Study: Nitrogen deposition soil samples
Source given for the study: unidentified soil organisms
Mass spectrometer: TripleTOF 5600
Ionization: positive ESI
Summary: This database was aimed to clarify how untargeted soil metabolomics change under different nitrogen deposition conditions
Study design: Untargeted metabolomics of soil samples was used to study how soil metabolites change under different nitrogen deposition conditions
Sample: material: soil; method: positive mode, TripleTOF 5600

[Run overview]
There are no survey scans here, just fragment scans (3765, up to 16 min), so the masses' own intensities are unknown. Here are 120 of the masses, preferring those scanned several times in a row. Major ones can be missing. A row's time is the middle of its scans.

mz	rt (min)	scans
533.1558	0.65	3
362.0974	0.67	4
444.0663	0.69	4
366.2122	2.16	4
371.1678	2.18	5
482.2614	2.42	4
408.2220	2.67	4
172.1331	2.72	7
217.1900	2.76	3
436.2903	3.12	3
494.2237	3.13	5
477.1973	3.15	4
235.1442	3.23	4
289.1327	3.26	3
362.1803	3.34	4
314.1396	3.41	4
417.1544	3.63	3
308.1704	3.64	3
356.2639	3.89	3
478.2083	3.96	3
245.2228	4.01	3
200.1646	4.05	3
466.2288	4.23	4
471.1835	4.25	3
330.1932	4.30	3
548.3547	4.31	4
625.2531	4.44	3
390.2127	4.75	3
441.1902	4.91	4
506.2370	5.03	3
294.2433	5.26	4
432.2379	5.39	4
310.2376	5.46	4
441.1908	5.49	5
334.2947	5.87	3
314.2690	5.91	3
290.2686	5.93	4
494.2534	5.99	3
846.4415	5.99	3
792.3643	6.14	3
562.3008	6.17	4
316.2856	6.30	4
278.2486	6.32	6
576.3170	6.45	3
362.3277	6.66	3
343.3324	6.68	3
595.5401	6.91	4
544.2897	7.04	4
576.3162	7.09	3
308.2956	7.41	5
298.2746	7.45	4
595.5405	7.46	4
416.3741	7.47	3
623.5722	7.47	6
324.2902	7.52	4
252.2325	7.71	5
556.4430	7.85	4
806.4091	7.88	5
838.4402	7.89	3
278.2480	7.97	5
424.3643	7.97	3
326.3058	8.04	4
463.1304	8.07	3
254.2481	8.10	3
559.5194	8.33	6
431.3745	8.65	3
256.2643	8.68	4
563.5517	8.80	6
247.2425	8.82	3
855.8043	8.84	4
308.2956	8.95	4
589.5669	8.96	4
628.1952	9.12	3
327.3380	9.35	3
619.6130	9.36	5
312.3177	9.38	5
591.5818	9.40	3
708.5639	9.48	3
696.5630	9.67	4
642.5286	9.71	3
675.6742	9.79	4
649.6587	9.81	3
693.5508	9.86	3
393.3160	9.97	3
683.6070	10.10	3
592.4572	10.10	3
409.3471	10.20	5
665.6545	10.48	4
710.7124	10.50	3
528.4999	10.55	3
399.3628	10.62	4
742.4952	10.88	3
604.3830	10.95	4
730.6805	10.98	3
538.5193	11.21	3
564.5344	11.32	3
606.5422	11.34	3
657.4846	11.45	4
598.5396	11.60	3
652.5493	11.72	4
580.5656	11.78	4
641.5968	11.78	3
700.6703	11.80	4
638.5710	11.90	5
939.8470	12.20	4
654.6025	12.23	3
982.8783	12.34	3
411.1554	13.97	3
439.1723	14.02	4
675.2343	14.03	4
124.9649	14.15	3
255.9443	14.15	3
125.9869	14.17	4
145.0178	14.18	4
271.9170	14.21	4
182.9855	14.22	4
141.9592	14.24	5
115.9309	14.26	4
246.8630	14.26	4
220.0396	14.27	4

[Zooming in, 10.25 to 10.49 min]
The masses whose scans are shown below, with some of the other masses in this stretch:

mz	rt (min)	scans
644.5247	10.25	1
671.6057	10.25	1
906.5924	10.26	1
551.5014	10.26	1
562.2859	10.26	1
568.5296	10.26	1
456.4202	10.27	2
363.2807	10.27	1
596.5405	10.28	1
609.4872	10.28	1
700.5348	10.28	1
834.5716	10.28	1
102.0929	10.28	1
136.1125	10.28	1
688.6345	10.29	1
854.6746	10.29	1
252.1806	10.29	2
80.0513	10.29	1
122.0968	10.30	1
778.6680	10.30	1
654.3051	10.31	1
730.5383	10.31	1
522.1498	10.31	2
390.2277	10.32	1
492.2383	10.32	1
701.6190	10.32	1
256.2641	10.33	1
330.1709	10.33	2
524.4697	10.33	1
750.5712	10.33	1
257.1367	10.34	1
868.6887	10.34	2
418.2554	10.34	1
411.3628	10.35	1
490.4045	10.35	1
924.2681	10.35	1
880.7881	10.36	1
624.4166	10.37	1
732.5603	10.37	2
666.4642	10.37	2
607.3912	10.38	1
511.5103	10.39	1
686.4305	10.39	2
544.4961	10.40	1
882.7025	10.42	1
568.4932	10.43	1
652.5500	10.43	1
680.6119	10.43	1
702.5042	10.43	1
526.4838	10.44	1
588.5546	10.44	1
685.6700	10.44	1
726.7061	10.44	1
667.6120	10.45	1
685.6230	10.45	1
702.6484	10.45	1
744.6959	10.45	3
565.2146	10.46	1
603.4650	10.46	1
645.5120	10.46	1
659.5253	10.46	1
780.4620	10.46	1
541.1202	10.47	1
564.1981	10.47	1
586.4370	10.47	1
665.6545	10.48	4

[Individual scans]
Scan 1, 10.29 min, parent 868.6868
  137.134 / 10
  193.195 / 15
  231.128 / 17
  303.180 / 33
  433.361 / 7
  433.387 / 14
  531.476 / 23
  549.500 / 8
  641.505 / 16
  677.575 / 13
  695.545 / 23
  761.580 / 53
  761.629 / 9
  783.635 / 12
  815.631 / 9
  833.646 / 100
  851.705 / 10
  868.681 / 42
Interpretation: Mass differences fit H2O + NH3 to 833.646. Small ions: 137.134 C10H17+.

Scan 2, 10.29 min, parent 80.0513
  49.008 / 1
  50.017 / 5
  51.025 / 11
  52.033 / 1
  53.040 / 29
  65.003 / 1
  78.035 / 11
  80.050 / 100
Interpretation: Composition C5H6N+; not identified further. (p = 0.91). Likely class: Pyridines and derivatives.
Fragment ions: 53.040: C4H5+ loss of HCN; 80.050: C5H6N+ precursor

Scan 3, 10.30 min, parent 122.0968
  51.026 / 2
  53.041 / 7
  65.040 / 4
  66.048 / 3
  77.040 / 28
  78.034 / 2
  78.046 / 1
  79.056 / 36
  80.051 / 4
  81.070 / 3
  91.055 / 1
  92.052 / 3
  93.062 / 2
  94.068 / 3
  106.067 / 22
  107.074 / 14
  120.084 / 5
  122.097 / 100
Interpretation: Ion C8H12N+, likely [M+H]+ of C8H11N; structure open. (p = 0.99). Likely class: Pyridines and derivatives.
Candidates for C8H11N [M+H]+, with the chance of each: 2,4,6-Trimethylpyridine, Cc1cc(C)nc(C)c1, p=0.28; 2,3,6-trimethylpyridine, Cc1ccc(C)c(C)n1, p=0.06; 2,3,5-Trimethylpyridine, Cc1cnc(C)c(C)c1, p=0.04; not listed, p=0.62
Fragment ions: 65.040: C5H5+ loss of C3H7N; 78.034: C5H4N+ loss of C3H8; 79.056: C6H7+ loss of C2H5N; 80.051: C5H6N+ loss of C3H6; 81.070: C6H9+ loss of C2H3N; 106.067: C7H8N+ loss of CH4; 122.097: C8H12N+ precursor

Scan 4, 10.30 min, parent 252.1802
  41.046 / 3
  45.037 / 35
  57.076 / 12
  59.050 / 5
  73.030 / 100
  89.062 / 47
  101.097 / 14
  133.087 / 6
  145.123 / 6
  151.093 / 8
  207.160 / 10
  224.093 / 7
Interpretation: Composition C11H26NO5+; not identified further. Another ion of the same compound would help confirm this. Some main peaks are unassigned, so the spectrum may be mixed.

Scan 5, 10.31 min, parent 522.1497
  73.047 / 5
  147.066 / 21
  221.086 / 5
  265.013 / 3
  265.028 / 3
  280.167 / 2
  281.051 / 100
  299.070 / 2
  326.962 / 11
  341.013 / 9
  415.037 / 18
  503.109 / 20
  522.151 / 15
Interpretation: Likely siloxane background ion. (p = 0.95)

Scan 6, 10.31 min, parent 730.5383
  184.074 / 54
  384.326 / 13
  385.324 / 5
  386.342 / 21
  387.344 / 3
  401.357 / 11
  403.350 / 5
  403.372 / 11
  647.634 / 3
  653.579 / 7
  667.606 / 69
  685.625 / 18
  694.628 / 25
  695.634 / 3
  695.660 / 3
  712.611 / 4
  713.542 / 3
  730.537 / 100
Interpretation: PC 32:2, C40H76NO8P, [M+H]+; phosphatidylcholine by its class-specific fragments.
Fragment ions: 184.074: C5H15NO4P+; 384.326: C26H42NO+; 386.342: C26H44NO+; 730.537: C40H77NO8P+ precursor

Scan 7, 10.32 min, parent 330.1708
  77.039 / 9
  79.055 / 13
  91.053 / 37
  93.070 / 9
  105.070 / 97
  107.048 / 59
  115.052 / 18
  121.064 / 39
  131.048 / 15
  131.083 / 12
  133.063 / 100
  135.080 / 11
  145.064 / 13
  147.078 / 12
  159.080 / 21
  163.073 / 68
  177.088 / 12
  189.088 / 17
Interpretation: Composition C19H24NO4+; not identified further. (p = 1.00). Likely class: Benzene and substituted derivatives.
Fragment ions: 77.039: C6H5+; 79.055: C6H7+; 91.053: C7H7+; 93.070: C7H9+; 105.070: C8H9+; 107.048: C7H7O+; 121.064: C8H9O+; 131.048: C9H7O+; 135.080: C9H11O+; 145.064: C10H9O+; 159.080: C11H11O+

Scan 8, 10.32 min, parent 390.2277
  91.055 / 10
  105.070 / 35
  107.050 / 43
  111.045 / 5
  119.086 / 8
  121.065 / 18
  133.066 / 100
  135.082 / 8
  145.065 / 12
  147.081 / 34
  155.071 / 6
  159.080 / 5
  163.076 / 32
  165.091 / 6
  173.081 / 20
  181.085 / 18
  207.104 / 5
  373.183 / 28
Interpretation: Composition C22H32NO5+; not identified further. (p = 0.99).
Fragment ions: 91.055: C7H7+; 105.070: C8H9+; 107.050: C7H7O+; 111.045: C6H7O2+; 119.086: C9H11+; 121.065: C8H9O+; 133.066: C9H9O+; 135.082: C9H11O+; 145.065: C10H9O+; 147.081: C10H11O+; 155.071: C8H11O3+; 159.080: C11H11O+; 163.076: C10H11O2+; 165.091: C10H13O2+; 173.081: C8H13O4+; 181.085: C10H13O3+; 207.104: C12H15O3+

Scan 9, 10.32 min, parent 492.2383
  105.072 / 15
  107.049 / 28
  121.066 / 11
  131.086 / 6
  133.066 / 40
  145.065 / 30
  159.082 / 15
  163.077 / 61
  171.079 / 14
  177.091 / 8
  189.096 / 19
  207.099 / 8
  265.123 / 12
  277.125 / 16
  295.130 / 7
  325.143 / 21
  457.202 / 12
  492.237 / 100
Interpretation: Ion C29H34NO6+, likely [M+NH4]+ of C29H30O6; structure open. (p = 0.94).
Candidates for C29H30O6 [M+NH4]+, with the chance of each: c1ccc(OCC2CO2)c(Cc2cccc(Cc3ccccc3OCC3CO3)c2OCC2CO2)c1, p=0.09; CC(c1ccc(OCC2CO2)cc1)(c1ccc(OCC2CO2)cc1)c1ccc(OCC2CO2)cc1, p=0.06; c1cc(OCC2CO2)ccc1Cc1ccc(Cc2ccc(OCC3CO3)cc2)c(OCC2CO2)c1, p=0.04; not listed, p=0.81
Fragment ions: 107.049: C7H7O+; 121.066: C8H9O+; 131.086: C10H11+; 133.066: C9H9O+; 145.065: C10H9O+; 159.082: C11H11O+; 163.077: C10H11O2+; 177.091: C11H13O2+; 265.123: C18H17O2+; 277.125: C19H17O2+; 325.143: C20H21O4+; 457.202: C29H29O5+ loss of H2O + NH3; 492.237: C29H34NO6+ precursor

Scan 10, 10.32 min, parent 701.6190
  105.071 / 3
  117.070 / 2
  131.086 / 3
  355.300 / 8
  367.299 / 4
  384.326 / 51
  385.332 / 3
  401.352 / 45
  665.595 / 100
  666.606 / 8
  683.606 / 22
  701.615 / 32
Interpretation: [M+H]+ of C44H80N2O4; a weak lead is CCCCCCC(O)CCCCCCCCCCC(=O)NCc1cccc(CNC(=O)CCCCCCCCCCC(O)CCCCCC)c1 or something close to it. (p = 0.55). Likely class: Fatty Acyls.
Fragment ions: 384.326: C26H42NO+; 401.352: C26H45N2O+; 665.595: C44H77N2O2+ loss of 2 H2O; 683.606: C44H79N2O3+ loss of H2O; 701.615: C44H81N2O4+ precursor

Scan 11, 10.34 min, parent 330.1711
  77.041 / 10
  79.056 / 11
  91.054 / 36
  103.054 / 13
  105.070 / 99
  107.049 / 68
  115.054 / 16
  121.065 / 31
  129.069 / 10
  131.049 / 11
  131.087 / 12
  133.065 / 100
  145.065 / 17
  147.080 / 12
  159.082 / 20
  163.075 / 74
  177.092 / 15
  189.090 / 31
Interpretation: C19H20O4, [M+NH4]+: 2,2`-{Methylenebis[(4,1-phenylene)oxymethylene]}bis(oxirane) or an isomer (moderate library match). c1(Cc2ccc(OCC3CO3)cc2)ccc(OCC2CO2)cc1.
Fragment ions: 79.056: C6H7+; 91.054: C7H7+; 103.054: C8H7+; 107.049: C7H7O+; 115.054: C9H7+; 121.065: C8H9O+; 129.069: C10H9+; 133.065: C9H9O+; 145.065: C10H9O+; 147.080: C10H11O+; 159.082: C11H11O+; 163.075: C10H11O2+; 189.090: C12H13O2+

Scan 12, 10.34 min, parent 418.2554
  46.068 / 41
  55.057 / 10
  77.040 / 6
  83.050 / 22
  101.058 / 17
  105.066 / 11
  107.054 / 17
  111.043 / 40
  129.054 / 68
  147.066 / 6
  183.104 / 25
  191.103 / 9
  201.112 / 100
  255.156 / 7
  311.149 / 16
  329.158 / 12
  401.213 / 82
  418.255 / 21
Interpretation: Ranked ion formulas (unconfirmed): C19H36N3O7+, score 0.09.

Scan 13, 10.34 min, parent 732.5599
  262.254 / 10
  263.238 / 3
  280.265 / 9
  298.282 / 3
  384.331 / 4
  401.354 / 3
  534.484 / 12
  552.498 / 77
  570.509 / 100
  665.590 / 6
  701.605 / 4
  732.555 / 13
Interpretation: A weak lead: HexCer 34:1;O4, C40H77NO10, [M+H]+. (p = 0.53).
Fragment ions: 262.254: C18H32N+; 280.265: C18H34NO+; 534.484: C34H64NO3+; 552.498: C34H66NO4+; 570.509: C34H68NO5+; 732.555: C40H78NO10+ precursor

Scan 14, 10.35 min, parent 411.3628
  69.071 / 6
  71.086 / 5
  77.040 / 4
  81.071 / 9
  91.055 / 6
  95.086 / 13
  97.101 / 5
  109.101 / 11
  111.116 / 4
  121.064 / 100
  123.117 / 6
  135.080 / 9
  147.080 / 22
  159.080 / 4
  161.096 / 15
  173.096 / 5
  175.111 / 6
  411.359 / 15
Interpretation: Composition C29H47O+; not identified further. (p = 1.00).
Candidates for C29H46O [M+H]+, with the chance of each: stigmast-1,4-dien-3-one, CCC(CCC(C)C1CCC2C3CCC4=CC(=O)C=CC4(C)C3CCC12C)C(C)C, p=0.40; 5DFB5B8A-B23B-476A-A16D-E3081D5A7195, CCC(CCC(C)C1CCC2C3CCC4=CC=CC(=O)C4(C)C3CCC12C)C(C)C, p=0.04; not listed, p=0.56
Fragment ions: 69.071: C5H9+; 71.086: C5H11+; 77.040: C6H5+; 81.071: C6H9+; 91.055: C7H7+; 95.086: C7H11+; 97.101: C7H13+; 109.101: C8H13+; 111.116: C8H15+; 121.064: C8H9O+; 123.117: C9H15+; 135.080: C9H11O+; 147.080: C10H11O+; 161.096: C11H13O+; 173.096: C12H13O+; 175.111: C12H15O+; 411.359: C29H47O+ precursor

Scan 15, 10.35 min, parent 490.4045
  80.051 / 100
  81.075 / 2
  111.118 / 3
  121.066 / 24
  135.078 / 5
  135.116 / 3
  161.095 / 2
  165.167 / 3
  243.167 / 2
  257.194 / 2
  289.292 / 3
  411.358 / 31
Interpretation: Best ion formula, uncertain: C34H52NO+. (p = 0.77).
Fragment ions: 80.051: C5H6N+; 121.066: C8H9O+

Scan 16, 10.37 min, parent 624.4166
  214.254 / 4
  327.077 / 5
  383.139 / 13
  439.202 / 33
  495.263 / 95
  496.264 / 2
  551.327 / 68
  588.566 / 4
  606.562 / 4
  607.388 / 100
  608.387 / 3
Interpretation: Best ion formula, uncertain: C38H59NO4P+. (p = 0.64).
Candidates for C38H55O4P [M+NH4]+, with the chance of each: CC(C)(C)c1ccc(OP(=O)(Oc2ccc(C(C)(C)C)cc2C(C)(C)C)Oc2ccc(C(C)(C)C)cc2C(C)(C)C)cc1 (in silico), p=0.15; not listed, p=0.85
Fragment ions: 327.077: C18H16O4P+; 383.139: C22H24O4P+; 439.202: C26H32O4P+; 495.263: C30H40O4P+; 551.327: C34H48O4P+ loss of C4H11N; 607.388: C38H56O4P+ loss of NH3

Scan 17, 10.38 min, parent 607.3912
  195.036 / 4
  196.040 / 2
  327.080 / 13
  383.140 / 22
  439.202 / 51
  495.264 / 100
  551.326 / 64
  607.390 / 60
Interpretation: Ion C38H56O4P+, likely [M+H]+ of C38H55O4P; structure open. (p = 0.87). Likely class: Organic phosphoric acids and derivatives.
Candidates for C38H55O4P [M+H]+, with the chance of each: CC(C)(C)c1ccc(OP(=O)(Oc2ccc(C(C)(C)C)cc2C(C)(C)C)Oc2ccc(C(C)(C)C)cc2C(C)(C)C)cc1 (in silico), p=0.16; (2-tert-butylphenyl) bis(2,4-ditert-butylphenyl) phosphate, CC(C)(C)c1ccc(OP(=O)(Oc2ccccc2C(C)(C)C)Oc2ccc(C(C)(C)C)cc2C(C)(C)C)c(C(C)(C)C)c1, p=0.04; not listed, p=0.80
Fragment ions: 383.140: C22H24O4P+; 439.202: C26H32O4P+; 495.264: C30H40O4P+; 551.326: C34H48O4P+ loss of C4H8; 607.390: C38H56O4P+ precursor

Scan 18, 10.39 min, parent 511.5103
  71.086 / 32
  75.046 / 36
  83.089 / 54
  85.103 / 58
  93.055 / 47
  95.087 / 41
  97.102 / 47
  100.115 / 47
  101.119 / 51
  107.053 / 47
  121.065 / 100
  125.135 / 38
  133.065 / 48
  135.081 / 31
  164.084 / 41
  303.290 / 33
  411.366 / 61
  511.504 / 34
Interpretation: Small ions: 97.102 C7H13+, 95.087 C7H11+, 85.103 C6H13+, 71.086 C5H11+.

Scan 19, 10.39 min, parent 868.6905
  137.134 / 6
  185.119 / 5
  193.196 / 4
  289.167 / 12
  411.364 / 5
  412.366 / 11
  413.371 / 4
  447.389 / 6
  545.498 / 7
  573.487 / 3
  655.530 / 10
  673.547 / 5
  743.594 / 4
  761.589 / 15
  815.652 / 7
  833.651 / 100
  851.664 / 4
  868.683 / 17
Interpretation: Mass differences fit H2O + NH3 to 833.651. Small ions: 137.134 C10H17+.

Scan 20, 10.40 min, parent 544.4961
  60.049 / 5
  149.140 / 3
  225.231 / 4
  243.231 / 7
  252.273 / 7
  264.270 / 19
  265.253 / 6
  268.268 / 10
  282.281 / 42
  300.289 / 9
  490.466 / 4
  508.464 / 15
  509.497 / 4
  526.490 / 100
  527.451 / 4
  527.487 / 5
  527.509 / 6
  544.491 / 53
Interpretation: Best ion formula, uncertain: C32H66NO5+. Another ion of the same compound would help confirm this.

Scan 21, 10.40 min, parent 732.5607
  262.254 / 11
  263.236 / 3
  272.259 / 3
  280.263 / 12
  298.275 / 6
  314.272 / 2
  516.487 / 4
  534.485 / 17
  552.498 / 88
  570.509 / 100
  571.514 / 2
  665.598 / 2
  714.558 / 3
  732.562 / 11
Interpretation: A weak lead: HexCer 34:1;O4, C40H77NO10, [M+H]+. (p = 0.53).
Fragment ions: 262.254: C18H32N+; 280.263: C18H34NO+; 298.275: C18H36NO2+; 534.485: C34H64NO3+; 552.498: C34H66NO4+; 570.509: C34H68NO5+; 732.562: C40H78NO10+ precursor

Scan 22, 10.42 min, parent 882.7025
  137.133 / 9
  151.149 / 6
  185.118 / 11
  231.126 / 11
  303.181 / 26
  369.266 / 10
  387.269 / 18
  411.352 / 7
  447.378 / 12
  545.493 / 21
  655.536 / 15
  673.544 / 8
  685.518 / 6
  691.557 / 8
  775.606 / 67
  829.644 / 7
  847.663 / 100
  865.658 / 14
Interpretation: Mass differences fit H2O + NH3 to 847.663. Small ions: 151.149 C11H19+, 137.133 C10H17+.

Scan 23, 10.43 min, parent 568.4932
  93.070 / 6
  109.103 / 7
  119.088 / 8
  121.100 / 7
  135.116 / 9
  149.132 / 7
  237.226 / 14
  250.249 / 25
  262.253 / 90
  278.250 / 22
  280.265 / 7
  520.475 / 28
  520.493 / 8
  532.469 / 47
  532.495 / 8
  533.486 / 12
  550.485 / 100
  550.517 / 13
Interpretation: A weak lead: Cer 34:2;O4, C34H65NO5, [M+H]+. (p = 0.92).
Fragment ions: 93.070: C7H9+; 135.116: C10H15+; 149.132: C11H17+; 262.253: C18H32N+; 278.250: C18H32NO+; 280.265: C18H34NO+; 520.475: C33H62NO3+ loss of CH4O2; 532.469: C34H62NO3+ loss of 2 H2O; 550.485: C34H64NO4+ loss of H2O

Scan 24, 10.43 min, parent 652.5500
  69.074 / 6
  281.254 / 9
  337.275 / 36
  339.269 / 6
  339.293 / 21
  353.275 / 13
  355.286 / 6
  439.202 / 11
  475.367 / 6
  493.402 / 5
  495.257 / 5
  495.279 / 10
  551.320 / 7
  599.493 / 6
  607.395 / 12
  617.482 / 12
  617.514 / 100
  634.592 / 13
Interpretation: Best ion formula, uncertain: C39H74NO6+. (p = 0.89). Likely class: Glycerolipids.
Fragment ions: 337.275: C21H37O3+; 339.269: C24H35O+; 355.286: C21H39O4+; 617.514: C39H69O5+ loss of H2O + NH3

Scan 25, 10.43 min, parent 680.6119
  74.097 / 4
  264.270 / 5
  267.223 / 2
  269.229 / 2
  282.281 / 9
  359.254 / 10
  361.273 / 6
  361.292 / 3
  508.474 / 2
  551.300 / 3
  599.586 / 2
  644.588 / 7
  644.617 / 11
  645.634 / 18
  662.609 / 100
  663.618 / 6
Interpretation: Likely inorganic or metal-containing ion. (p = 0.80)

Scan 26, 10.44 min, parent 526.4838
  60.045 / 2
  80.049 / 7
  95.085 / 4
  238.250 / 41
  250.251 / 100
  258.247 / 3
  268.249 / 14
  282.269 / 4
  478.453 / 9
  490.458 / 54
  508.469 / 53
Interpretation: Best ion formula, uncertain: C32H64NO4+. Another ion of the same compound would help confirm this.

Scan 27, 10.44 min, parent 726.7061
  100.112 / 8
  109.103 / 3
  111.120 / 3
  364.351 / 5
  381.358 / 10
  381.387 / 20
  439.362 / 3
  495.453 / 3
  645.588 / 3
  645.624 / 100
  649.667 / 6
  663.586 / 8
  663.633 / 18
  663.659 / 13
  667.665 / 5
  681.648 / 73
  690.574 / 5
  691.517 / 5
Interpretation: Ranked ion formulas (unconfirmed): C49H92NO2+, score 0.16. Mass differences fit C2H7N to 681.648. Small ions: 100.112 C6H14N+.

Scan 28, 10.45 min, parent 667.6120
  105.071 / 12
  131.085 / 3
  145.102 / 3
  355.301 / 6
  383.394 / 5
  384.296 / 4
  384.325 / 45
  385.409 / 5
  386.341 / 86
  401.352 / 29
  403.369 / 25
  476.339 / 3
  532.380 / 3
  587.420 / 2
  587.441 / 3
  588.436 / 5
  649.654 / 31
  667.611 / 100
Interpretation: Best ion formula, uncertain: C44H79N2O2+. This scan alone may not settle the call. (p = 0.73).
Candidates for C44H78N2O2 [M+H]+, with the chance of each: CCCCCCCCC=CCCCCCCCC(=O)NCc1cccc(CNC(=O)CCCCCCCCCCCCCCCCC)c1 (in silico), p=0.07; CCCCCCCCC=CCCCCCCCC(=O)NCc1ccc(CNC(=O)CCCCCCCCCCCCCCCCC)cc1 (in silico), p=0.04; not listed, p=0.89
Fragment ions: 105.071: C8H9+; 355.301: C25H39O+; 384.325: C26H42NO+; 385.409: C25H53O2+; 386.341: C26H44NO+; 401.352: C26H45N2O+; 403.369: C26H47N2O+; 667.611: C44H79N2O2+ precursor

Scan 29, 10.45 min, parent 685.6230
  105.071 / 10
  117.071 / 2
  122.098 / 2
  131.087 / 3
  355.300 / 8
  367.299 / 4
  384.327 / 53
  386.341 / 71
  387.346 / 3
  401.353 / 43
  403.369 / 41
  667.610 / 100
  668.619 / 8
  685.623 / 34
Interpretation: Ion C44H81N2O3+, likely [M+H]+ of C44H80N2O3; structure open. (p = 0.88). Likely class: Fatty Acyls.
Candidates for C44H80N2O3 [M+H]+, with the chance of each: CCCCCCCCCCCCCCCCCC(=O)NCc1cccc(CNC(=O)CCCCCCCCCCC(O)CCCCCC)c1, p=0.16; CCCCCCCCCCCCCCCCCC(=O)NCc1cccc(CNC(=O)CCCCCCCCCCCCCCCCCO)c1 (in silico), p=0.03; not listed, p=0.81
Fragment ions: 105.071: C8H9+; 355.300: C25H39O+; 384.327: C26H42NO+; 386.341: C26H44NO+; 401.353: C26H45N2O+; 403.369: C26H47N2O+; 667.610: C44H79N2O2+ loss of H2O; 685.623: C44H81N2O3+ precursor

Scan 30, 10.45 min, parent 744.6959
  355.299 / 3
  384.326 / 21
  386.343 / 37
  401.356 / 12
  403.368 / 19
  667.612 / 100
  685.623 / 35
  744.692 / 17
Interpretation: Ranked ion formulas (unconfirmed): C47H90N3O3+, score 0.13. Mass differences fit C3H9N to 685.623.

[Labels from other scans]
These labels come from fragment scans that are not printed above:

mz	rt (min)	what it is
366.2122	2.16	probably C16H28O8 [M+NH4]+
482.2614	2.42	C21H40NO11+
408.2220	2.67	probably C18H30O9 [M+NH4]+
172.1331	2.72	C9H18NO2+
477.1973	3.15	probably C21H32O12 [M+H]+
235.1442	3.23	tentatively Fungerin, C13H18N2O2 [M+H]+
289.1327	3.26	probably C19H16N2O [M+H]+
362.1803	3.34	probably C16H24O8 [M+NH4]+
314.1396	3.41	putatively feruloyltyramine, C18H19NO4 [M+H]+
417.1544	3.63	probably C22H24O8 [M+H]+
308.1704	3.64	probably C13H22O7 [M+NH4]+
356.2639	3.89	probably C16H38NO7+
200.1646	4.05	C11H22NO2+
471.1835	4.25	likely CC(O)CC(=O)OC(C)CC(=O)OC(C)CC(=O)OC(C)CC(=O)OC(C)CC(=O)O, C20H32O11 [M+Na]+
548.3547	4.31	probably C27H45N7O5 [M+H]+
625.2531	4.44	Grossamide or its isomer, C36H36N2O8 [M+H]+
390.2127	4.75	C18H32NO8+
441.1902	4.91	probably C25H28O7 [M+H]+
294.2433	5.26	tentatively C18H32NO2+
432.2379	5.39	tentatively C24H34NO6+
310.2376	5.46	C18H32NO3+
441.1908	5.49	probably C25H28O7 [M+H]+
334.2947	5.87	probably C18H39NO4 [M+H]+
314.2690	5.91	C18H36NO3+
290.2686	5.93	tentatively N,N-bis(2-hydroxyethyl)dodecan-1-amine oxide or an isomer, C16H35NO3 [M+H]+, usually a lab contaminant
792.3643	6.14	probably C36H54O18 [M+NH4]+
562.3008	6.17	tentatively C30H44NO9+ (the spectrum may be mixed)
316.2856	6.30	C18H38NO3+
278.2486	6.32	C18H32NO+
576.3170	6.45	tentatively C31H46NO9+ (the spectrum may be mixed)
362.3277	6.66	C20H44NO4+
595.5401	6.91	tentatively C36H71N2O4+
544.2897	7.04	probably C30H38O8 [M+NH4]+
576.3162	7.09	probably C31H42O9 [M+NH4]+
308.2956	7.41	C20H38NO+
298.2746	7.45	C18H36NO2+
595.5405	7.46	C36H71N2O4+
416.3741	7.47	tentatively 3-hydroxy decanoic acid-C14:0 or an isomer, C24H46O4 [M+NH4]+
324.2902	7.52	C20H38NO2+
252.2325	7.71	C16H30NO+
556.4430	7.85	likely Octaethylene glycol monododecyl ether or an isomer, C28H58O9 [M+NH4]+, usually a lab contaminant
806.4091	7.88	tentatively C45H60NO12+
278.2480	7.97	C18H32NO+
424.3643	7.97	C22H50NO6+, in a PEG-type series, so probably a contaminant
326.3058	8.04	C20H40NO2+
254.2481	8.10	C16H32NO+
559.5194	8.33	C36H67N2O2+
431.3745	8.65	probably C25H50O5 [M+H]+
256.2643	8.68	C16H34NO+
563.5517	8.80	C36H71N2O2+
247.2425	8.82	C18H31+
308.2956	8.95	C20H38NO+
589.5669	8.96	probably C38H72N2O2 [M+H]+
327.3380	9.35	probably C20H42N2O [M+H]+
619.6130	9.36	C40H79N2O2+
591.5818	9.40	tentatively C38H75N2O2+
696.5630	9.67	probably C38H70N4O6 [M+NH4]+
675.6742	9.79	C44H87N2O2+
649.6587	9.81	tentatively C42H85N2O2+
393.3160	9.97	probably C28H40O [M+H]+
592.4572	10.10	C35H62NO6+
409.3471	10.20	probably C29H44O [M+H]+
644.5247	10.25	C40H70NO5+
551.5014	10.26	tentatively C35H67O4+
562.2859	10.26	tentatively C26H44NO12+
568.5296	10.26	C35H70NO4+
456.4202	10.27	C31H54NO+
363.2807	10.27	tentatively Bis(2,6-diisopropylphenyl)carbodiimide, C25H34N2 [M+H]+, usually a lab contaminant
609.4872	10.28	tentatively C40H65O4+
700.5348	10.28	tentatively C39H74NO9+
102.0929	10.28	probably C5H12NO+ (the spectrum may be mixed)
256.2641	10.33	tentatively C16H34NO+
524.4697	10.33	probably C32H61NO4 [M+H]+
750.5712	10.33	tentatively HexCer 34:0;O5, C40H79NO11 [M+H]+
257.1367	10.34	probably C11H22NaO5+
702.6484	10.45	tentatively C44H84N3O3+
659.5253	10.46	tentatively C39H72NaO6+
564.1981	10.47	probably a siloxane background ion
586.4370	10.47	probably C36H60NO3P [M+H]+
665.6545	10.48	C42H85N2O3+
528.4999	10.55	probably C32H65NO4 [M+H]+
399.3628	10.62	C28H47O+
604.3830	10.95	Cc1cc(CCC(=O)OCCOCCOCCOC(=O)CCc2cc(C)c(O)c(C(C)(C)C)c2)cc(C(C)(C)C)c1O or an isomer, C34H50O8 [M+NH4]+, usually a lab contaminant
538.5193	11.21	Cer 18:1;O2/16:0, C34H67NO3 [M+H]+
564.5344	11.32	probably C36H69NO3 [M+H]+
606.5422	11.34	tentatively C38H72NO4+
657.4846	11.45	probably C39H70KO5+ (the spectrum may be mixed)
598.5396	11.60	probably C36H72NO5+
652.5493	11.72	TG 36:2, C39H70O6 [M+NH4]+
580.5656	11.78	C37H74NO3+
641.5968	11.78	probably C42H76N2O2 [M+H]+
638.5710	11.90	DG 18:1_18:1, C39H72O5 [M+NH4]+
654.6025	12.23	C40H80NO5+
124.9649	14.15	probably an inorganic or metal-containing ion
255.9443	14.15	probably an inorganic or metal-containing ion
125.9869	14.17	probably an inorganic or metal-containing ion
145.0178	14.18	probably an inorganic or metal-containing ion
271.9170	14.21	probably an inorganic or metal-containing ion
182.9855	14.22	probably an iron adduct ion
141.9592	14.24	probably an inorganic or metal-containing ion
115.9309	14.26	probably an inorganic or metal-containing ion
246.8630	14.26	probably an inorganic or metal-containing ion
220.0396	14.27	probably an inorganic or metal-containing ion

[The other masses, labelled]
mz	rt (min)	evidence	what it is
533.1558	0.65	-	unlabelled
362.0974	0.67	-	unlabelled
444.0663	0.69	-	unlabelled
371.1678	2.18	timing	probably [M+Na]+ of the molecule that gives 366.2122 (C16H28O8)
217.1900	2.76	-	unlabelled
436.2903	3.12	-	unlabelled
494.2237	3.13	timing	probably [M+NH4]+ of the molecule that gives 477.1973 (C21H32O12)
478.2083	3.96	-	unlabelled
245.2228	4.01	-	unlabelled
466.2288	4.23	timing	probably [M+NH4]+ of the molecule that gives 471.1835 (C20H32O11)
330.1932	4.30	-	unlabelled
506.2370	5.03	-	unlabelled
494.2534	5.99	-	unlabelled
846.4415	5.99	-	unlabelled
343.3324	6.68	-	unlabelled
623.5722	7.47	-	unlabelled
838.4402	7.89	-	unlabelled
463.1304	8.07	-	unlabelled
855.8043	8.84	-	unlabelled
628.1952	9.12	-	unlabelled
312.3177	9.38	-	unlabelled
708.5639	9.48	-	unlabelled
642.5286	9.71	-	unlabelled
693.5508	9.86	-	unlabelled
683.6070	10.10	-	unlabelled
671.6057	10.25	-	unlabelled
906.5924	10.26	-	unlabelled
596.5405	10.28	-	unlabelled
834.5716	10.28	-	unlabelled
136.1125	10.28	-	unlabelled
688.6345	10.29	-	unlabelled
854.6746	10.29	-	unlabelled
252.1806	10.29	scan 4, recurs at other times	probably C11H26NO5+ (the spectrum may be mixed) (perhaps background, or a peak's tail)
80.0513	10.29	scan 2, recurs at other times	C5H6N+ (perhaps background, or a peak's tail)
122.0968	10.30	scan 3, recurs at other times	probably C8H11N [M+H]+ (perhaps background, or a peak's tail)
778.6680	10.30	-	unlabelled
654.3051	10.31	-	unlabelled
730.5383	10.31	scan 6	PC 32:2, C40H76NO8P [M+H]+
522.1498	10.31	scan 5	probably a siloxane background ion
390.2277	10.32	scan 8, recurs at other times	C22H32NO5+ (perhaps background, or a peak's tail)
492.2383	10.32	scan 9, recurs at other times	probably C29H30O6 [M+NH4]+ (perhaps background, or a peak's tail)
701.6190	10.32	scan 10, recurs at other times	tentatively CCCCCCC(O)CCCCCCCCCCC(=O)NCc1cccc(CNC(=O)CCCCCCCCCCC(O)CCCCCC)c1 or an isomer, C44H80N2O4 [M+H]+, usually a lab contaminant (perhaps background, or a peak's tail)
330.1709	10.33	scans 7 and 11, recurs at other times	tentatively 2,2`-{Methylenebis[(4,1-phenylene)oxymethylene]}bis(oxirane) or an isomer, C19H20O4 [M+NH4]+, usually a lab contaminant (perhaps background, or a peak's tail)
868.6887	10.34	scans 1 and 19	unlabelled
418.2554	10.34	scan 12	unlabelled
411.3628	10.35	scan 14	C29H47O+
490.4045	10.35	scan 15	tentatively C34H52NO+
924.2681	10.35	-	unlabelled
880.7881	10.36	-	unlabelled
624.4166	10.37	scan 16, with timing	probably [M+NH4]+ of the molecule that gives 607.3912 (C38H55O4P)
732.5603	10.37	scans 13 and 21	tentatively HexCer 34:1;O4, C40H77NO10 [M+H]+
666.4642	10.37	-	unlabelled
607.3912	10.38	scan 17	probably C38H55O4P [M+H]+
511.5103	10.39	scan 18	unlabelled
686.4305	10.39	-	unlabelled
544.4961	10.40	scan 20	tentatively C32H66NO5+
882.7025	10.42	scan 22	unlabelled
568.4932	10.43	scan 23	tentatively Cer 34:2;O4, C34H65NO5 [M+H]+
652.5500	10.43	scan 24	tentatively C39H74NO6+
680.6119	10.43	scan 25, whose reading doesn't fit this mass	unlabelled
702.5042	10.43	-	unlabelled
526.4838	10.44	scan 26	tentatively C32H64NO4+
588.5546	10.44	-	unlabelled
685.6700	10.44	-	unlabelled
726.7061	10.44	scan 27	unlabelled
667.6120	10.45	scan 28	tentatively C44H79N2O2+
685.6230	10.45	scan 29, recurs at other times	probably C44H80N2O3 [M+H]+ (perhaps background, or a peak's tail)
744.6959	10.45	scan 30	unlabelled
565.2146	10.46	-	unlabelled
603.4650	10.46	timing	probably [M+NH4]+ of the molecule that gives 586.4370 (C36H60NO3P)
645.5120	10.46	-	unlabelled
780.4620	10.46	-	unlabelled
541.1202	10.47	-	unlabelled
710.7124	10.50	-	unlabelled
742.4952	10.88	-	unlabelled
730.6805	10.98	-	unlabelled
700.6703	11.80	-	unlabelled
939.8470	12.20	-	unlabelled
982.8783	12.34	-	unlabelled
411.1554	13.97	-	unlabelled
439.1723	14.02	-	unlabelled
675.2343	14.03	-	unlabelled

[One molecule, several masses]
- At 2.16 min, 2 masses probably come from one molecule, C16H28O8: 366.2122 [M+NH4]+ and 371.1678 [M+Na]+.
- At 3.15 min, 2 masses probably come from one molecule, C21H32O12: 477.1973 [M+H]+ and 494.2237 [M+NH4]+.
- At 4.25 min, 2 masses probably come from one molecule, likely CC(O)CC(=O)OC(C)CC(=O)OC(C)CC(=O)OC(C)CC(=O)OC(C)CC(=O)O (C20H32O11): 471.1835 [M+Na]+ and 466.2288 [M+NH4]+.
- At 10.38 min, 2 masses probably come from one molecule, C38H55O4P: 607.3912 [M+H]+ and 624.4166 [M+NH4]+.
- At 10.47 min, 2 masses probably come from one molecule, C36H60NO3P: 586.4370 [M+H]+ and 603.4650 [M+NH4]+.